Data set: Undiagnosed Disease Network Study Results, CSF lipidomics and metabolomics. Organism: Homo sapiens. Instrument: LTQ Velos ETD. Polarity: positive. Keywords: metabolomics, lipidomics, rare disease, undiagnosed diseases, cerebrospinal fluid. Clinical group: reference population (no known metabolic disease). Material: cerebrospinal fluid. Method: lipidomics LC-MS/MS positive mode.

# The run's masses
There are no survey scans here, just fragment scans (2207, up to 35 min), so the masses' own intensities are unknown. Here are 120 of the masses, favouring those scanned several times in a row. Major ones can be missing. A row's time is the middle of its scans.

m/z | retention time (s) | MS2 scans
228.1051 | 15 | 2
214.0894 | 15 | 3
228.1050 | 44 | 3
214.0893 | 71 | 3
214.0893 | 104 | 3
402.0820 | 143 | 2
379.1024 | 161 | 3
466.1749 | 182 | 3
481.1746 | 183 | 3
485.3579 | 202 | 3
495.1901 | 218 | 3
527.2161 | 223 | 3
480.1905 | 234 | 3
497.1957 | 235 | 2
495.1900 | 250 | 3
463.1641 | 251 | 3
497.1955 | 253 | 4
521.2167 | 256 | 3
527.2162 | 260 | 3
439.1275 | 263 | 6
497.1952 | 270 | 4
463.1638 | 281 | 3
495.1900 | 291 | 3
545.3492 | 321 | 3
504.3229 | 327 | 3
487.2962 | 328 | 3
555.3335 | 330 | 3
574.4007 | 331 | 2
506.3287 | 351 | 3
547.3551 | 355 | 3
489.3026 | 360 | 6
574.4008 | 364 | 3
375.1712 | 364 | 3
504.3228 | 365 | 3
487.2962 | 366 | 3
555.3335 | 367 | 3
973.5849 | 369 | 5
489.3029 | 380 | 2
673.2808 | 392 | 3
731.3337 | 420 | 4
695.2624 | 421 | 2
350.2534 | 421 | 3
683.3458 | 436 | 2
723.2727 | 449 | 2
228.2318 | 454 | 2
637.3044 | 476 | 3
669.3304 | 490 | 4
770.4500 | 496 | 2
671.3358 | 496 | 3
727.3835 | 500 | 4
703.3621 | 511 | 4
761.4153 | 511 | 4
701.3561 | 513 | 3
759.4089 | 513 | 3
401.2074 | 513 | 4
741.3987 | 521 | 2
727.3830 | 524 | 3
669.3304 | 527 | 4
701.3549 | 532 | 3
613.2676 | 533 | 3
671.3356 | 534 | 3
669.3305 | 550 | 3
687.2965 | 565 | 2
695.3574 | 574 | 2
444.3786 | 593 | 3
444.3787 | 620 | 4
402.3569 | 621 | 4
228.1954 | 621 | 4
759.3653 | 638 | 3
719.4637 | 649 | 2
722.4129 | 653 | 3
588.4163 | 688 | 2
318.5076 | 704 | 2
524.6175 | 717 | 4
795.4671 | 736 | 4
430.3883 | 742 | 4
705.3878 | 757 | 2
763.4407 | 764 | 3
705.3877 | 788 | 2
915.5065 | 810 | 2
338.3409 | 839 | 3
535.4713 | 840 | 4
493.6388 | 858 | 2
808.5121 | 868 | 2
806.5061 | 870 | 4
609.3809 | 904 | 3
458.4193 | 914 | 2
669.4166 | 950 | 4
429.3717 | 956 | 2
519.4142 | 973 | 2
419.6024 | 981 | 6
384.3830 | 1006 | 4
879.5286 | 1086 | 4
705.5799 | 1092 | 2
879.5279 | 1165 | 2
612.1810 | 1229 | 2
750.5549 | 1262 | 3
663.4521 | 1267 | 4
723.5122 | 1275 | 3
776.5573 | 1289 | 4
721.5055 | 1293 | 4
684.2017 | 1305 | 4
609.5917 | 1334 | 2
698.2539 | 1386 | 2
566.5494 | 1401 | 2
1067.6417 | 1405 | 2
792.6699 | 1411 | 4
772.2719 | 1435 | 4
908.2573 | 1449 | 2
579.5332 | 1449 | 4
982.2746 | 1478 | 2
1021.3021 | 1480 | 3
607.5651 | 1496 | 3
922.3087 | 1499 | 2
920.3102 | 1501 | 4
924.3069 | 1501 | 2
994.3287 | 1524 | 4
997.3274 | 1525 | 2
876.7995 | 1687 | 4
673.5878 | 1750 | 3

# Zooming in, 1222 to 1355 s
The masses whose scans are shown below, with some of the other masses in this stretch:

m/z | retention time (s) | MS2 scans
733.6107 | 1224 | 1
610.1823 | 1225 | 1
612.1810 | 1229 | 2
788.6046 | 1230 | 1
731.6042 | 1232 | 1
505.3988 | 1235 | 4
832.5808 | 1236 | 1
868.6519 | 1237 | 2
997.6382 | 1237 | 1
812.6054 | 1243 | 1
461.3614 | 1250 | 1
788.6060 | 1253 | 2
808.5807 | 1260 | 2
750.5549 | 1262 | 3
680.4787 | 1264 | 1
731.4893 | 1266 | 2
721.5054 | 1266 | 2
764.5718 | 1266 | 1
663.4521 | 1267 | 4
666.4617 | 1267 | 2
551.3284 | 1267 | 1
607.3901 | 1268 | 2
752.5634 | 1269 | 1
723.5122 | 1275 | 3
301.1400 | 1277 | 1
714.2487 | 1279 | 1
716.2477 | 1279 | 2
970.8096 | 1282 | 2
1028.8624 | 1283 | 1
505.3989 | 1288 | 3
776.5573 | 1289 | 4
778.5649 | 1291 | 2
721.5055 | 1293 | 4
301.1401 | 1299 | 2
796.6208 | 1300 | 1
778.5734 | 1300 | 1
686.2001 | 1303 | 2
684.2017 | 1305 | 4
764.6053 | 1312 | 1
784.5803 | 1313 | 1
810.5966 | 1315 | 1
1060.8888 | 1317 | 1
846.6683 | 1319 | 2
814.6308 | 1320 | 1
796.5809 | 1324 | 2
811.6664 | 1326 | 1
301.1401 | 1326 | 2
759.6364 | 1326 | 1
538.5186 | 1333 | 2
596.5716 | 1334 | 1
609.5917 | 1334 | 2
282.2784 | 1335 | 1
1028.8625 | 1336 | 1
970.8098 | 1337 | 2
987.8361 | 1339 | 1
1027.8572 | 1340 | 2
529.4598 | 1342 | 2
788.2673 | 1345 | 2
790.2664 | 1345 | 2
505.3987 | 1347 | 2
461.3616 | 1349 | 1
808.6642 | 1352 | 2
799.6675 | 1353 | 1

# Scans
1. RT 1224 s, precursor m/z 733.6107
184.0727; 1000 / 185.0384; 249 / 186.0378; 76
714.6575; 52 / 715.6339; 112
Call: Formula candidates: C49H81O4+ 0.27. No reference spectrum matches.

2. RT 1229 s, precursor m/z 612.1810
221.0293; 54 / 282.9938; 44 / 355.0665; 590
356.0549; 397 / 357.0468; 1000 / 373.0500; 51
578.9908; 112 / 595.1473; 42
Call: Reads as siloxane background ion. A better scan would help confirm this.

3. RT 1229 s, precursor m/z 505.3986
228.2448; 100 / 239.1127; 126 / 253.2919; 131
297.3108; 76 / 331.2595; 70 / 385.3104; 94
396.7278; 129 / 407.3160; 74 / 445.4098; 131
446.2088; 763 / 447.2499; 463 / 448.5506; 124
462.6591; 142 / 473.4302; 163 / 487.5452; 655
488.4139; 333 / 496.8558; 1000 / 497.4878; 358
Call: Tentative composition C30H53N2O4+. A better scan would help confirm this.

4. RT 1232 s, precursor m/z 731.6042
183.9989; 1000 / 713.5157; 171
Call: Tentative composition C41H84N2O6P+. A better scan would help confirm this.

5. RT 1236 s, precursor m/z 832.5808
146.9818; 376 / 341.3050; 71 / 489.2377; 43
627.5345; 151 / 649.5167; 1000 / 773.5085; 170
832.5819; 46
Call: Precursor loses C3H9N to 773.5085. Tentatively the lipid PC 38:4 (C46H84NO8P, [M+Na]+).

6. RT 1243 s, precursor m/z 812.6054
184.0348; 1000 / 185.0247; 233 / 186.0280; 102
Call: Tentative composition C46H85NO8P+. The selected precursor is its M+2 isotope peak.

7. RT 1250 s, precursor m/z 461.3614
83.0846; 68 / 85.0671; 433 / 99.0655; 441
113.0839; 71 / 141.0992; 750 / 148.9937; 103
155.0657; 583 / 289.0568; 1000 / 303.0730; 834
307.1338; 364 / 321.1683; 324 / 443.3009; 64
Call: Ion formula C29H49O4+; adduct and structure open. A better scan would help confirm this. Some main peaks are unassigned, so the spectrum may be mixed.

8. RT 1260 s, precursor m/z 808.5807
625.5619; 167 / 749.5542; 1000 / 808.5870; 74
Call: Tentative composition C44H84NNaO8P+. A better scan would help confirm this.

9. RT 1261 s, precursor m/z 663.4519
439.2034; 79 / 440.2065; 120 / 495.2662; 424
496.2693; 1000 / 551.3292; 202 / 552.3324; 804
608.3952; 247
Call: Fragments: 551.3292 C34H48O4P+, 495.2662 C30H40O4P+, 439.2034 C26H32O4P+. Tentatively Tris(2,4-di-tert-butylphenyl)phosphate, CC(C)(C)c1ccc(OP(=O)(Oc2ccc(C(C)(C)C)cc2C(C)(C)C)Oc2ccc(C(C)(C)C)cc2C(C)(C)C)c(C(C)(C)C)c1 (C42H63O4P, [M+H]+).

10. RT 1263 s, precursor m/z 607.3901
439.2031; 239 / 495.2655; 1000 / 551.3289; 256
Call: Precursor loses C4H8 to 551.3289. Fragment formulas: 551.3289 C34H48O4P+, 495.2655 C30H40O4P+, 439.2031 C26H32O4P+. Ion C38H56O4P+, likely [M+H]+ of C38H55O4P; structure open. Class: Organic phosphoric acids and derivatives.
Candidates for C38H55O4P [M+H]+, with the chance of each:
CC(C)(C)c1ccc(OP(=O)(Oc2ccc(C(C)(C)C)cc2C(C)(C)C)Oc2ccc(C(C)(C)C)cc2C(C)(C)C)cc1 (in silico): 0.16
(2-tert-butylphenyl) bis(2,4-ditert-butylphenyl) phosphate, CC(C)(C)c1ccc(OP(=O)(Oc2ccccc2C(C)(C)C)Oc2ccc(C(C)(C)C)cc2C(C)(C)C)c(C(C)(C)C)c1: 0.04
none of these: 0.80

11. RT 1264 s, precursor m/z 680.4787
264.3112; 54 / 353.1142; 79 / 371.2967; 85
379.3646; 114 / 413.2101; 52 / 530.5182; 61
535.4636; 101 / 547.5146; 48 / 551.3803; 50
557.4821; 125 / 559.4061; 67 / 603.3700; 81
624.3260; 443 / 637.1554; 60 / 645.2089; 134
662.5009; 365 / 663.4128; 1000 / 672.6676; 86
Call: Tentative composition C42H67NO4P+. This ion alone may not settle the call.

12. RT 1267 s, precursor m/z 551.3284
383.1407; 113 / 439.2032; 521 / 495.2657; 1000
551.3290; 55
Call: Precursor loses C4H8 to 495.2657. Ion C34H48O4P+, likely [M+H]+ of C34H47O4P; structure open.
Candidates for C34H47O4P [M+H]+, with the chance of each:
bis(2,4-ditert-butylphenyl) phenyl phosphate, CC(C)(C)c1ccc(OP(=O)(Oc2ccccc2)Oc2ccc(C(C)(C)C)cc2C(C)(C)C)c(C(C)(C)C)c1: 0.28
CC(C)(C)c1ccc(OP(=O)(Oc2ccc(C(C)(C)C)cc2)Oc2ccc(C(C)(C)C)cc2C(C)(C)C)cc1 (in silico): 0.03
none of these: 0.69

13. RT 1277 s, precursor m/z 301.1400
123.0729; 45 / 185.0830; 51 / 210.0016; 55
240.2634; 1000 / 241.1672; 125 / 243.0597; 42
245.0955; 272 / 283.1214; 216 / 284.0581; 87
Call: Ion formula C16H22NaO4+; adduct and structure open. This ion alone may not settle the call.

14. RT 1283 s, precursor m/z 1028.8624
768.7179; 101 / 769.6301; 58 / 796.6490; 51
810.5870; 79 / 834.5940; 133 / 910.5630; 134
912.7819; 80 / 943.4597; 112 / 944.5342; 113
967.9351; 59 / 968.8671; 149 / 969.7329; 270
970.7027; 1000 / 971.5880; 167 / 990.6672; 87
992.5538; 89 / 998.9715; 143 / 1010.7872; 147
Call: Tentative composition C67H114NO6+. Some main peaks are unassigned, so the spectrum may be mixed.

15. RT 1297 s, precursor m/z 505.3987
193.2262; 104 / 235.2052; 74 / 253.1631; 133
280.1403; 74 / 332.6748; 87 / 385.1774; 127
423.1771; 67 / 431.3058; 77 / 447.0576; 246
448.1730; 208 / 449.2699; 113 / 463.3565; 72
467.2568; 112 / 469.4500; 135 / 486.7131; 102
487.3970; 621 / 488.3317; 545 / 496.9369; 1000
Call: Tentative composition C30H53N2O4+. A better scan would help confirm this. Some main peaks are unassigned, so the spectrum may be mixed.

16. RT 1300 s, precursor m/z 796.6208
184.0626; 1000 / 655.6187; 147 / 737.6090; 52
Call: Tentative composition C46H87NO7P+. A better scan would help confirm this.

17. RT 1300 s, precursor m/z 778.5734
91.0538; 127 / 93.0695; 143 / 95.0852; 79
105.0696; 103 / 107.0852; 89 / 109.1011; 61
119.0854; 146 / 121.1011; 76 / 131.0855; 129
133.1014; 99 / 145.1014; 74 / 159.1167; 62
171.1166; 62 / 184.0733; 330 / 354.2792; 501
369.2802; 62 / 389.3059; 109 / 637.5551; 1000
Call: Ion formula C45H81NO7P+; adduct and structure open.

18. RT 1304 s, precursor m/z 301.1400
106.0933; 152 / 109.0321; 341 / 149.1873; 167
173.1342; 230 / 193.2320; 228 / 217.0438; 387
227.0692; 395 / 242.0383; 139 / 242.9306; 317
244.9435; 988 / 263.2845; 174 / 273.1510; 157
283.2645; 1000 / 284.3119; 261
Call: Ion formula C16H22NaO4+; adduct and structure open. This ion alone may not settle the call.

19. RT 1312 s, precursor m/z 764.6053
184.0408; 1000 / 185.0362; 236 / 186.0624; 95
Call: Tentative composition C42H85NO8P+. The selected precursor is its M+2 isotope peak.

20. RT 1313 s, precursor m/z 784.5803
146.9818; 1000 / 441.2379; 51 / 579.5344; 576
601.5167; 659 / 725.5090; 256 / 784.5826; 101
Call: Precursor loses C3H9N to 725.5090. Tentative composition C42H84NNaO8P+.

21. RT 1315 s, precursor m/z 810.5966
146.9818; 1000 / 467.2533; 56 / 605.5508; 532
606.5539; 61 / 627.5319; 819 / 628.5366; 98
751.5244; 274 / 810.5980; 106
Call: Precursor loses C3H9N to 751.5244. Ion formula C44H86NNaO8P+; adduct and structure open. A better scan would help confirm this.

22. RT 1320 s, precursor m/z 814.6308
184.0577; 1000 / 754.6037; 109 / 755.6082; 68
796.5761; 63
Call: Tentative composition C46H89NO8P+. A better scan would help confirm this.

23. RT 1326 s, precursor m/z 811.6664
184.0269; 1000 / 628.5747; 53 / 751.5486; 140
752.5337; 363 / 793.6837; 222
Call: Tentative composition C47H92N2O6P+. A better scan would help confirm this.

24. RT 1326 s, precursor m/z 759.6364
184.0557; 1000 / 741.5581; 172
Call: Tentative composition C43H88N2O6P+. A better scan would help confirm this. Some main peaks are unassigned, so the spectrum may be mixed.

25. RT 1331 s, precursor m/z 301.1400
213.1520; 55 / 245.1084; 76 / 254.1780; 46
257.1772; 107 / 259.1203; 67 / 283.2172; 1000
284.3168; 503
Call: Ion formula C16H22NaO4+; adduct and structure open. This ion alone may not settle the call.

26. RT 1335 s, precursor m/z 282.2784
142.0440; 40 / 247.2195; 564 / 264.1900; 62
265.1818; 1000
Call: Tentative composition C18H36NO+. Some main peaks are unassigned, so the spectrum may be mixed.

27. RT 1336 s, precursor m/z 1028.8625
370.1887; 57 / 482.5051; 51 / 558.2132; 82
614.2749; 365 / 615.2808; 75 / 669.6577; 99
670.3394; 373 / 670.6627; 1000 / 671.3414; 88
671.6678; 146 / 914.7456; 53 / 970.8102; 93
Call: Tentative composition C67H114NO6+.

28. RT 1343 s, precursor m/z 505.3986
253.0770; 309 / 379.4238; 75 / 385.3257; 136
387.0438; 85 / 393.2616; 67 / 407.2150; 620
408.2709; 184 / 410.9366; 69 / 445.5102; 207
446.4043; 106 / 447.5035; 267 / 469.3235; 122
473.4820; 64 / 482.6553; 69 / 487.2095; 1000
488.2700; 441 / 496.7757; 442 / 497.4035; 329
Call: Tentative composition C30H53N2O4+. A better scan would help confirm this. Some main peaks are unassigned, so the spectrum may be mixed.

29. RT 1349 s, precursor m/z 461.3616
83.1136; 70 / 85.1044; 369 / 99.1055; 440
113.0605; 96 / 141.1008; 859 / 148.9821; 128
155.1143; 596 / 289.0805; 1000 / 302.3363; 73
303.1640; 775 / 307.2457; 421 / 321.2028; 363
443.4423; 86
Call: Ion formula C29H49O4+; adduct and structure open. A better scan would help confirm this. Some main peaks are unassigned, so the spectrum may be mixed.

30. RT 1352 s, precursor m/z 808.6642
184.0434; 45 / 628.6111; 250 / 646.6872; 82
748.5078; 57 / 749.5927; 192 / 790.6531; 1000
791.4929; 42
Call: Precursor loses H2O to 790.6531, C3H9N to 749.5927. Likely the lipid HexCer 42:3;O2 (C48H89NO8, [M+H]+).

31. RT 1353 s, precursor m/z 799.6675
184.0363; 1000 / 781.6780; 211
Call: Ion C46H92N2O6P+, likely [M+H]+ of C46H91N2O6P; structure open. A better scan would help confirm this.

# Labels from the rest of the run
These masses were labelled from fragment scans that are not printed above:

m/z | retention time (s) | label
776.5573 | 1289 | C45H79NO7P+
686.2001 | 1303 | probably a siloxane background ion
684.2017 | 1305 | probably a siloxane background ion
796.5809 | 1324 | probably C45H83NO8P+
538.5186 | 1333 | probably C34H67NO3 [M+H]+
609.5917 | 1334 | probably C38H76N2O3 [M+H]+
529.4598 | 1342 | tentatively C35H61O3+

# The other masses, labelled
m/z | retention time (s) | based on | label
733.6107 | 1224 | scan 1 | unlabelled
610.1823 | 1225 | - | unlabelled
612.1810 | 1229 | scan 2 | probably a siloxane background ion
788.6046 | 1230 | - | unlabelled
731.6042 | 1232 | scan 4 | tentatively C41H84N2O6P+
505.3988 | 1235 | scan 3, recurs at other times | tentatively C30H53N2O4+ (perhaps background, or a peak's tail)
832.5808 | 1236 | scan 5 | tentatively PC 38:4, C46H84NO8P [M+Na]+
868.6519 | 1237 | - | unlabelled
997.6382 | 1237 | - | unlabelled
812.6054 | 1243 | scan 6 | perhaps an isotope peak of C46H85NO8P+
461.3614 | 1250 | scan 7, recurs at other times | probably C29H49O4+ (the spectrum may be mixed) (perhaps background, or a peak's tail)
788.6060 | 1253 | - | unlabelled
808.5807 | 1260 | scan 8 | tentatively C44H84NNaO8P+
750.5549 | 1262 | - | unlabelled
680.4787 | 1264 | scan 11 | tentatively C42H67NO4P+
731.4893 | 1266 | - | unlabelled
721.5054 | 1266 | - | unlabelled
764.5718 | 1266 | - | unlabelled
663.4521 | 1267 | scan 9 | tentatively Tris(2,4-di-tert-butylphenyl)phosphate, C42H63O4P [M+H]+, usually a lab contaminant
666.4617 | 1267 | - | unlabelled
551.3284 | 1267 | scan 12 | probably C34H47O4P [M+H]+
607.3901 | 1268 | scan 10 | probably C38H55O4P [M+H]+
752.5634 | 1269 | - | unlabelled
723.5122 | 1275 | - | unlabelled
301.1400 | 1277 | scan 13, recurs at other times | probably C16H22NaO4+ (perhaps background, or a peak's tail)
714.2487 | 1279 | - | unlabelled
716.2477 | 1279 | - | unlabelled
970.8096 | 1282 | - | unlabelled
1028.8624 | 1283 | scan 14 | tentatively C67H114NO6+ (the spectrum may be mixed)
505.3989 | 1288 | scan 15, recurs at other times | tentatively C30H53N2O4+ (the spectrum may be mixed) (perhaps background, or a peak's tail)
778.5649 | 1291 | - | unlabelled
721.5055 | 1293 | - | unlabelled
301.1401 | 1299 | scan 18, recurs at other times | probably C16H22NaO4+ (perhaps background, or a peak's tail)
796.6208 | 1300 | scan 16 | tentatively C46H87NO7P+
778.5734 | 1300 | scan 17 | C45H81NO7P+
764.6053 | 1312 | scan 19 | perhaps an isotope peak of C42H85NO8P+
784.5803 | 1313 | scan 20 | tentatively C42H84NNaO8P+
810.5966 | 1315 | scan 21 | probably C44H86NNaO8P+
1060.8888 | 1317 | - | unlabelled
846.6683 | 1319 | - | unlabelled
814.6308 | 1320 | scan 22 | tentatively C46H89NO8P+
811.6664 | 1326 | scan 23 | tentatively C47H92N2O6P+
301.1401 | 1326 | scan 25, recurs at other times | probably C16H22NaO4+ (perhaps background, or a peak's tail)
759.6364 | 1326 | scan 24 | tentatively C43H88N2O6P+ (the spectrum may be mixed)
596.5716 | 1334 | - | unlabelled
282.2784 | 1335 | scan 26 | tentatively C18H36NO+ (the spectrum may be mixed)
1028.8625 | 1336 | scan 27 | tentatively C67H114NO6+
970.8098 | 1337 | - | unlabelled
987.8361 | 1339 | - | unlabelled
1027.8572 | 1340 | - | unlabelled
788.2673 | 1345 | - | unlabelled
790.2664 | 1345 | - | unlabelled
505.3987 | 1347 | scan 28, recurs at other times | tentatively C30H53N2O4+ (the spectrum may be mixed) (perhaps background, or a peak's tail)
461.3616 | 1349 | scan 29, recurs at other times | probably C29H49O4+ (the spectrum may be mixed) (perhaps background, or a peak's tail)
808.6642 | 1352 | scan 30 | likely HexCer 42:3;O2, C48H89NO8 [M+H]+
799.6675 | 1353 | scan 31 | probably C46H91N2O6P [M+H]+